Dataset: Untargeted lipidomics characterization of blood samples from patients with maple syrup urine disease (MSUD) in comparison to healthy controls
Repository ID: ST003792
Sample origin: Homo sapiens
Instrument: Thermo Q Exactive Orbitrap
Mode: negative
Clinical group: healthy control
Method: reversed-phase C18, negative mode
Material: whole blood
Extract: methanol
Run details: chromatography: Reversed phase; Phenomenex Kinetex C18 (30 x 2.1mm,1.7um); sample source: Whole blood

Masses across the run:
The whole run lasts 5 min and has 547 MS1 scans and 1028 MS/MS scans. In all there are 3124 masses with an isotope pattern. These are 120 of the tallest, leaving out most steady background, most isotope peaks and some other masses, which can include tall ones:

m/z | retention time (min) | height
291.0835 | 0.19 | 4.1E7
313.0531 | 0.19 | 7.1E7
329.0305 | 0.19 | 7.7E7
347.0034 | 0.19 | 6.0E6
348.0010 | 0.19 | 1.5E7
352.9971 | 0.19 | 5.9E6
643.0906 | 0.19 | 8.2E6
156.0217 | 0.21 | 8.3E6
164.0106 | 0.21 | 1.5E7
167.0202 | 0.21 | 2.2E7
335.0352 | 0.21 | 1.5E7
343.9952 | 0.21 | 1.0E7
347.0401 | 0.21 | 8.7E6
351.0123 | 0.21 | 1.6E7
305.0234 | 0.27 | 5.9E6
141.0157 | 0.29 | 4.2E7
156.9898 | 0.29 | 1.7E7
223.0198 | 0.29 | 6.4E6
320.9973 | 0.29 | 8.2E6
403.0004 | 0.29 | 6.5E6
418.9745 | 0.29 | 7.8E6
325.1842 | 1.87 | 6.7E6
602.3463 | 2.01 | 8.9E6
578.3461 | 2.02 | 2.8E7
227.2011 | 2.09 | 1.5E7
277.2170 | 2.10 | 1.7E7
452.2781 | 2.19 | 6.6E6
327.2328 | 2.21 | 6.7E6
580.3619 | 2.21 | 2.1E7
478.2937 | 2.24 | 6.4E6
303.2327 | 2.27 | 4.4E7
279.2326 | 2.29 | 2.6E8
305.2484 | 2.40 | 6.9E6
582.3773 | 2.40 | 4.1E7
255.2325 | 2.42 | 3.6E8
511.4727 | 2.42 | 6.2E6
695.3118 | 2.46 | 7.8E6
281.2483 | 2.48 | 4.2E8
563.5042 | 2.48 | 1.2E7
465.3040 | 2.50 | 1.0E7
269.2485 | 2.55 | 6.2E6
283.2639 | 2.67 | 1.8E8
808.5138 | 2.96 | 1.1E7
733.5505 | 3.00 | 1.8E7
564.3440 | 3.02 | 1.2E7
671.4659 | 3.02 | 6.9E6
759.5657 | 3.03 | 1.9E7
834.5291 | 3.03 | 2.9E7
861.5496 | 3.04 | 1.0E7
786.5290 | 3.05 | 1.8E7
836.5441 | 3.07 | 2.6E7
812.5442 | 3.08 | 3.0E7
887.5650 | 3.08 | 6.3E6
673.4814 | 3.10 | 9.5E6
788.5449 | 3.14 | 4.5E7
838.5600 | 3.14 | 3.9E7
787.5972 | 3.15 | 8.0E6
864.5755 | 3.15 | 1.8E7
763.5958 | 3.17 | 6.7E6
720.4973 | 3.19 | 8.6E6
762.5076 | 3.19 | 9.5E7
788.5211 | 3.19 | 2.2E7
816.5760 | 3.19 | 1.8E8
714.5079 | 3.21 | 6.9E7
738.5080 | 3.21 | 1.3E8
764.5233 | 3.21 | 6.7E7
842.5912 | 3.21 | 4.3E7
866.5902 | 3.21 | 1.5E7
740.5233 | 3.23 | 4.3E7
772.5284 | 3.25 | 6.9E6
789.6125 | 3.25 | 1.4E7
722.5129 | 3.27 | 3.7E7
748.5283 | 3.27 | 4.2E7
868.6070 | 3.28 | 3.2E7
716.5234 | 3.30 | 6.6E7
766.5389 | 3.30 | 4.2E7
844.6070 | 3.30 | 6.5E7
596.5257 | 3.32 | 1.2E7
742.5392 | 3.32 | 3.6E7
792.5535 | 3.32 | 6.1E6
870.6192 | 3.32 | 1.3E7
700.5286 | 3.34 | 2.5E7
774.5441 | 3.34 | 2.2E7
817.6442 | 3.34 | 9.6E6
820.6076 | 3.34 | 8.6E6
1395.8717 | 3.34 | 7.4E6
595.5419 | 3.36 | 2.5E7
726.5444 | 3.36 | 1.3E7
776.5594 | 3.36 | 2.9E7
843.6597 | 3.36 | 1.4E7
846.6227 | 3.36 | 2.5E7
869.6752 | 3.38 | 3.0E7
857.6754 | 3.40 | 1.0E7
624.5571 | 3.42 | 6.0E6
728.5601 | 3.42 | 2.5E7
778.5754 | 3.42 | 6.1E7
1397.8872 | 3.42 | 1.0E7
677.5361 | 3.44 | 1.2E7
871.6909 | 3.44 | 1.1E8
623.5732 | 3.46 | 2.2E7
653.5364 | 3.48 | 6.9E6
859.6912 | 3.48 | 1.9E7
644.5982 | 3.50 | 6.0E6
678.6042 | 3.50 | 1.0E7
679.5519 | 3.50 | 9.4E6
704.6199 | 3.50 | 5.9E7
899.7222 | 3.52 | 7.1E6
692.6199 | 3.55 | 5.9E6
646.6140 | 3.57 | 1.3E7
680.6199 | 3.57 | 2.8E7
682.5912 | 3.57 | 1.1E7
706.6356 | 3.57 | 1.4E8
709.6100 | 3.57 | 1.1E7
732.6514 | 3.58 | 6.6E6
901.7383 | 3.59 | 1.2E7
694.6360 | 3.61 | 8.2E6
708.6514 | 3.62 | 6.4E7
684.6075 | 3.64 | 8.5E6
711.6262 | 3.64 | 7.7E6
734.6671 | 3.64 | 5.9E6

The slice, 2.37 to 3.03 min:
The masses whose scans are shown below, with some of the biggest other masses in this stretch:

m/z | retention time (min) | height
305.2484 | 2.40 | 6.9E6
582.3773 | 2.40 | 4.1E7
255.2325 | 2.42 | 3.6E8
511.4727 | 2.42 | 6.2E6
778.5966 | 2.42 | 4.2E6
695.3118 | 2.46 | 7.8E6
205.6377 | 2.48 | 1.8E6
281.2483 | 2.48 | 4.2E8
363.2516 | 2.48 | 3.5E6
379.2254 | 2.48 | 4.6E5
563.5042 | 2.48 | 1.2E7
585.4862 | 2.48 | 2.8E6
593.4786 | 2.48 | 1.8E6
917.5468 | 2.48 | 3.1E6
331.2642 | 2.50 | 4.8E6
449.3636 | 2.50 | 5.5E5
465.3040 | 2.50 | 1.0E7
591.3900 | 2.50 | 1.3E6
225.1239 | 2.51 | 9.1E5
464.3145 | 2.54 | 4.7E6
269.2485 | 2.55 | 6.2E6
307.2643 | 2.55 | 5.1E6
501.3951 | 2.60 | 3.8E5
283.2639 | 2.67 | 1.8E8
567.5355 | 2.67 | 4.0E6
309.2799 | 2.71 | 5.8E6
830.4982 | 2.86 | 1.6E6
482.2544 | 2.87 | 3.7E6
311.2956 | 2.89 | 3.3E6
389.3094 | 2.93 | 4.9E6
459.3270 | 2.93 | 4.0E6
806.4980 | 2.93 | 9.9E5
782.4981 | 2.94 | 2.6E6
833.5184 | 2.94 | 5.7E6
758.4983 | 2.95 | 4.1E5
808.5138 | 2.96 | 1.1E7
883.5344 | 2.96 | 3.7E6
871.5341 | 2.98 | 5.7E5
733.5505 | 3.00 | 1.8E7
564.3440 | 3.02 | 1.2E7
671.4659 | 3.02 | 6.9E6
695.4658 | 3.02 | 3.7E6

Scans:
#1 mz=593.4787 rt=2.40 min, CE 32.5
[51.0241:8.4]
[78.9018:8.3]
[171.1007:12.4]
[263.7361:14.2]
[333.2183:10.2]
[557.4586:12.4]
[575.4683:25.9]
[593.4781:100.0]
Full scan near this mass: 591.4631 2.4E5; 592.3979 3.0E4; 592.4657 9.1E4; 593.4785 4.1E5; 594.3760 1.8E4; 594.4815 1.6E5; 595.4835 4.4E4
Tentative composition C36H65O6-.

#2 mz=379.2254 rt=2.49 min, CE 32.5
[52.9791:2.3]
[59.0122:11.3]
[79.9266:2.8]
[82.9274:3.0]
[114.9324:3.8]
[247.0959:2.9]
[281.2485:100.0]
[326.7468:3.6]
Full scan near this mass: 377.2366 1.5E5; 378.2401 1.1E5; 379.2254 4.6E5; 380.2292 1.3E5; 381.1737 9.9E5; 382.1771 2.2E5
Mass differences fit H3PO4 to 281.2485. Formula candidates: C18H36O6P- 0.72. If right, neutral C18H37O6P, [M-H]-.

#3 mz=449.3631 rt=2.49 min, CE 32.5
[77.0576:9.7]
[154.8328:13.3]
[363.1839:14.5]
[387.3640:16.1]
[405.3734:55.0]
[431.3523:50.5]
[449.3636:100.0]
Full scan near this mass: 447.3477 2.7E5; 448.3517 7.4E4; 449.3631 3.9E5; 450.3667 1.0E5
Likely formula C28H50O4 ([M-H]-, ion C28H49O4-).
Annotated peaks:
405.3734 C27H49O2-
431.3523 C28H47O3-
449.3636 C28H49O4- (precursor)

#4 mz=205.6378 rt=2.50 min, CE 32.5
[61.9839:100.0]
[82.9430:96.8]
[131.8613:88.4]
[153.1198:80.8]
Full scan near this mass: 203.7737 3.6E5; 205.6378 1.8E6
Reads as inorganic or metal-containing ion.

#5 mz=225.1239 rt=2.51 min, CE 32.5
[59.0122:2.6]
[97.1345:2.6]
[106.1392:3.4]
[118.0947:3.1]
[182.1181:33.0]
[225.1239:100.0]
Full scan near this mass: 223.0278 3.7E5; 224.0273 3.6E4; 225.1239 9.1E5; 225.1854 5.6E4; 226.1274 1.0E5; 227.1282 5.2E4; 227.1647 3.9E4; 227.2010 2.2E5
Likely formula C11H18N2O3 ([M-H]-, ion C11H17N2O3-). Class: Diazines. This scan alone may not settle the call.
Candidates for C11H18N2O3 [M-H]-, with the chance of each:
pentobarbital, CCCC(C)C1(CC)C(=O)NC(=O)NC1=O: 24%
Amobarbital, CCC1(CCC(C)C)C(=O)N=C(O)NC1=O: 18%
5-ethyl-5-pentan-3-yl-1,3-diazinane-2,4,6-trione, CCC(CC)C1(CC)C(=O)NC(=O)NC1=O: 5%
5-ethyl-5-pentyl-1,3-diazinane-2,4,6-trione, CCCCCC1(CC)C(=O)NC(=O)NC1=O: 5%
5-butyl-5-propyl-1,3-diazinane-2,4,6-trione, CCCCC1(CCC)C(=O)NC(=O)NC1=O: 3%
none of these: 45%
Annotated peaks:
182.1181 C10H16NO2-
225.1239 C11H17N2O3- (precursor)

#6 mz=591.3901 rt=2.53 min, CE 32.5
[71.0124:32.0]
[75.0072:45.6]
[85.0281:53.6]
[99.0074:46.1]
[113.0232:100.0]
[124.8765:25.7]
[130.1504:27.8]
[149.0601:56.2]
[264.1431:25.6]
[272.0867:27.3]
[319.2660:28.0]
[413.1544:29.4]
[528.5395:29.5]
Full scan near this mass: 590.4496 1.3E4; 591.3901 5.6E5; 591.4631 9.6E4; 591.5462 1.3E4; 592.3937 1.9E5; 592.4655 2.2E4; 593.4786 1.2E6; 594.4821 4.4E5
The ion is C34H55O8-. This scan alone may not settle the call.

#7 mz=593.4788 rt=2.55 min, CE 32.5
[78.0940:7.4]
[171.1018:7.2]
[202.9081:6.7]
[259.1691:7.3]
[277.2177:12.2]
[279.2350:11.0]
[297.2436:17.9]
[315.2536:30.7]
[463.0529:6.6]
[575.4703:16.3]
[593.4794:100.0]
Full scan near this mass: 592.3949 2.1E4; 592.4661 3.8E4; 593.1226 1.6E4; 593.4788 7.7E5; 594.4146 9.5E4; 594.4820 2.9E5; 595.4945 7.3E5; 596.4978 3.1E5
The ion is C36H65O6-.
Annotated peaks:
171.1018 C9H15O3-
259.1691 C17H23O2-
277.2177 C18H29O2-
297.2436 C18H33O3-
315.2536 C18H35O4-
593.4794 C36H65O6- (precursor)

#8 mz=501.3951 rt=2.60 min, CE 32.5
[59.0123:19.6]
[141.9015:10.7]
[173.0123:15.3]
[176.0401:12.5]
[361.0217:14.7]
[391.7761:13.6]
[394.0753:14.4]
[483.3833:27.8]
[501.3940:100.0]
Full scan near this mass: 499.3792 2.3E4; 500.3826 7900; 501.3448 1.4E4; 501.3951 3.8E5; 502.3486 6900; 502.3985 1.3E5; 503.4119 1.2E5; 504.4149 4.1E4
The ion is C32H53O4-.

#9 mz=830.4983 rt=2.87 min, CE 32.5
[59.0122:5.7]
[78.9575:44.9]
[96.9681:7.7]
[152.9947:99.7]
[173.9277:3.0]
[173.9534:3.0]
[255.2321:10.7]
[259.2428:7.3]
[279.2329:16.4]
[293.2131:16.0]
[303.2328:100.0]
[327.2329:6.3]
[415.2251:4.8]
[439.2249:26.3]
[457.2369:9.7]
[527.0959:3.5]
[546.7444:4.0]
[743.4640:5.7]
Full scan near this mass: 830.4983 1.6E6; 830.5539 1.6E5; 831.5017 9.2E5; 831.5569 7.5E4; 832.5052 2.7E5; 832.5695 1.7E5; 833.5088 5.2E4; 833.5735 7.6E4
Lipid: PS 20:4_20:4 (C46H74NO10P, [M-H]-). Chain lengths come from the fragments; sn-positions and double-bond positions are open.
Annotated peaks:
152.9947 C3H6O5P-
255.2321 C16H31O2-
259.2428 C19H31-
279.2329 C18H31O2-
303.2328 C20H31O2-
327.2329 C22H31O2-
415.2251 C21H36O6P-
439.2249 C23H36O6P-
743.4640 C43H68O8P-

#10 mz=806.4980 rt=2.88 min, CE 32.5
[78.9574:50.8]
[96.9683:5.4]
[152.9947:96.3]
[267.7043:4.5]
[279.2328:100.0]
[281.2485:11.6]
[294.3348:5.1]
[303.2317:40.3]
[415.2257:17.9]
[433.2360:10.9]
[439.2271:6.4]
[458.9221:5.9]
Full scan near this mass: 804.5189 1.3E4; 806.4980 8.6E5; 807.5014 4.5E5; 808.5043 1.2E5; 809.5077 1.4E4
Likely formula C44H74NO10P ([M-H]-, ion C44H73NO10P-). Class: Glycerophospholipids.
Annotated peaks:
152.9947 C3H6O5P-
279.2328 C18H31O2-
281.2485 C18H33O2-
303.2317 C20H31O2-
415.2257 C21H36O6P-
433.2360 C21H38O7P-
439.2271 C30H31O3-

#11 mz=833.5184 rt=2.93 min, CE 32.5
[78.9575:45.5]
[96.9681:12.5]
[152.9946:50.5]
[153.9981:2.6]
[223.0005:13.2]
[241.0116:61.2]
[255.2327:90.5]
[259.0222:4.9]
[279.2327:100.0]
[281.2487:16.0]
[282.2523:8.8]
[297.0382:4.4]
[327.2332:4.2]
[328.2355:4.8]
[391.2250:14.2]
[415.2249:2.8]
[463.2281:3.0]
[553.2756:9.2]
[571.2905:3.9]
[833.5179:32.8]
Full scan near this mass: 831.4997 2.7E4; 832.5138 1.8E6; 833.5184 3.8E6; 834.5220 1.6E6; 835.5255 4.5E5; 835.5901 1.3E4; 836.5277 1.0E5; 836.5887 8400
phosphatidylinositol; PI 16:0_18:2; C43H79O13P; [M-H]-. Double-bond positions are not determined.
Annotated peaks:
152.9946 C3H6O5P-
223.0005 C6H8O7P-
241.0116 C6H10O8P-
255.2327 C16H31O2-
259.0222 C6H12O9P-
279.2327 C18H31O2-
281.2487 C18H33O2-
297.0382 C9H14O9P-
327.2332 C22H31O2-
391.2250 C19H36O6P-
833.5179 C43H78O13P- (precursor)

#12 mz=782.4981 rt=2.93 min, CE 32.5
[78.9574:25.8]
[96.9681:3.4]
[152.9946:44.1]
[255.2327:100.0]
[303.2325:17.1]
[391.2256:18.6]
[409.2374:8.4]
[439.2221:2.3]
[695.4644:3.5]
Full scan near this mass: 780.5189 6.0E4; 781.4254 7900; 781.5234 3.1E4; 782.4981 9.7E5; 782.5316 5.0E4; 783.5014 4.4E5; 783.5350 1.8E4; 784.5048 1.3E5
Likely formula C42H74NO10P ([M-H]-, ion C42H73NO10P-).
Annotated peaks:
255.2327 C16H31O2-
303.2325 C20H31O2-
391.2256 C19H36O6P-
409.2374 C26H33O4-

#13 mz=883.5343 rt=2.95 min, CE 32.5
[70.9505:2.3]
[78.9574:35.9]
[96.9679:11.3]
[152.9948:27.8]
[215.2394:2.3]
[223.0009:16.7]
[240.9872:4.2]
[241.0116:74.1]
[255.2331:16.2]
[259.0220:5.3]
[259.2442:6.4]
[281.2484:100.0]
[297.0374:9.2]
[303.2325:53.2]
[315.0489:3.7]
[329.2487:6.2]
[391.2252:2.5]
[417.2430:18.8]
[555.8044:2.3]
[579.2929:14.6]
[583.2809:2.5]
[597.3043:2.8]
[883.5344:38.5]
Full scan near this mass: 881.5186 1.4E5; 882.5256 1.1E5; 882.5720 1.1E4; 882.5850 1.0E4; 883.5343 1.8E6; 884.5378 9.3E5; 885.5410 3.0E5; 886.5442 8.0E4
[M-H]- of PI 18:1_20:4, C47H81O13P (rule-based lipid annotation).
Annotated peaks:
152.9948 C3H6O5P-
223.0009 C6H8O7P-
241.0116 C6H10O8P-
255.2331 C16H31O2-
259.0220 C6H12O9P-
281.2484 C18H33O2-
297.0374 C9H14O9P-
303.2325 C20H31O2-
329.2487 C22H33O2-
417.2430 C28H33O3-
579.2929 C27H48O11P-
883.5344 C47H80O13P- (precursor)

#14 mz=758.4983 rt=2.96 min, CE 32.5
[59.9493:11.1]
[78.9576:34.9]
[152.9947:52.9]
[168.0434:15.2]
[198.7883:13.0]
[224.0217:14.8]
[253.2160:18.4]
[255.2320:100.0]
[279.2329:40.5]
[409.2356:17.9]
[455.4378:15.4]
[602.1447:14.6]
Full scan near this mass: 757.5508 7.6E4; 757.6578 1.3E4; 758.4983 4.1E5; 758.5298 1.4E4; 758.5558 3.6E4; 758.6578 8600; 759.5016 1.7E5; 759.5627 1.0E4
Probably PS 34:2, C40H74NO10P, as [M-H]-.
Annotated peaks:
152.9947 C3H6O5P-
168.0434 C4H11NO4P-
253.2160 C16H29O2-
255.2320 C16H31O2-
279.2329 C18H31O2-
409.2356 C19H38O7P-

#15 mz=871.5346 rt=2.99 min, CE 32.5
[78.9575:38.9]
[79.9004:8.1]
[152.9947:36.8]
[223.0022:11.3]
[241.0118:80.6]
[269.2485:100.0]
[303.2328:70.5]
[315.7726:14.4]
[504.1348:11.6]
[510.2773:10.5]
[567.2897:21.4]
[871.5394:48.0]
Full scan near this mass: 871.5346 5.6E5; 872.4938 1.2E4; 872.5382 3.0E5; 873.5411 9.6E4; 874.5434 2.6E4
PI 17:0_20:4, C46H81O13P, [M-H]-; phosphatidylinositol by its class-specific fragments.
Annotated peaks:
152.9947 C3H6O5P-
241.0118 C6H10O8P-
269.2485 C17H33O2-
303.2328 C20H31O2-
871.5394 C46H80O13P- (precursor)

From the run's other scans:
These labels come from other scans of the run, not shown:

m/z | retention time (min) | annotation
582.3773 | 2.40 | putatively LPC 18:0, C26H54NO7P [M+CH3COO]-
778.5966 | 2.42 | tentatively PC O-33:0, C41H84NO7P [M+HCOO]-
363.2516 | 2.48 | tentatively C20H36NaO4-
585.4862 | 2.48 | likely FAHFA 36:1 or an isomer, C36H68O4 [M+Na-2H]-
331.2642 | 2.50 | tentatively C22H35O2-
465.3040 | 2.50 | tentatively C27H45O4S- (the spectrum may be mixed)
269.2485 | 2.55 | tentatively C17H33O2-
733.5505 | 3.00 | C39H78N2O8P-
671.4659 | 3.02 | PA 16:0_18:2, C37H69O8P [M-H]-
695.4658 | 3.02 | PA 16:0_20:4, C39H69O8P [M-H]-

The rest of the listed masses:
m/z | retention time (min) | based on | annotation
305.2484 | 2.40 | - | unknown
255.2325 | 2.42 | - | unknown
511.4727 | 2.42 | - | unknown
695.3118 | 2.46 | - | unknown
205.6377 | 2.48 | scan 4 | probably an inorganic or metal-containing ion
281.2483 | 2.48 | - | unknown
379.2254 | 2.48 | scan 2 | unknown
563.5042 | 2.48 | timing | probably [M-H]- of the molecule that gives 585.4862 (likely FAHFA 36:1 or an isomer)
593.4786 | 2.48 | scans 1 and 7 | tentatively C36H65O6-
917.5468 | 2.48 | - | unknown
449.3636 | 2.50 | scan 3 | probably C28H50O4 [M-H]-
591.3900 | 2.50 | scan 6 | probably C34H55O8-
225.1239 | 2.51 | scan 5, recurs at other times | probably C11H18N2O3 [M-H]- (perhaps background, or a peak's tail)
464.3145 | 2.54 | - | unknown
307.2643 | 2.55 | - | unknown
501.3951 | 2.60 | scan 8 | probably C32H53O4-
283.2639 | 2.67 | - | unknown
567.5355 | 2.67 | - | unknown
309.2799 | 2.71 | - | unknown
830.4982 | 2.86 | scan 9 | PS 20:4_20:4, C46H74NO10P [M-H]-
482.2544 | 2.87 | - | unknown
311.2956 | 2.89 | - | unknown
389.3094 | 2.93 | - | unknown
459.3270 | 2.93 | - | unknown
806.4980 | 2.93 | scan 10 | probably C44H74NO10P [M-H]-
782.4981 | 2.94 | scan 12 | probably C42H74NO10P [M-H]-
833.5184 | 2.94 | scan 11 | PI 16:0_18:2, C43H79O13P [M-H]-
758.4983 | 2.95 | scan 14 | likely PS 34:2, C40H74NO10P [M-H]-
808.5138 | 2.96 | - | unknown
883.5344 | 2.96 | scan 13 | PI 18:1_20:4, C47H81O13P [M-H]-
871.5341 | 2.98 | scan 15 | PI 17:0_20:4, C46H81O13P [M-H]-
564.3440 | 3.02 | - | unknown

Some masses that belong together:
- At 2.48 min, 2 masses probably come from one molecule, likely FAHFA 36:1 or an isomer (C36H68O4): 585.4862 [M+Na-2H]- and 563.5042 [M-H]-.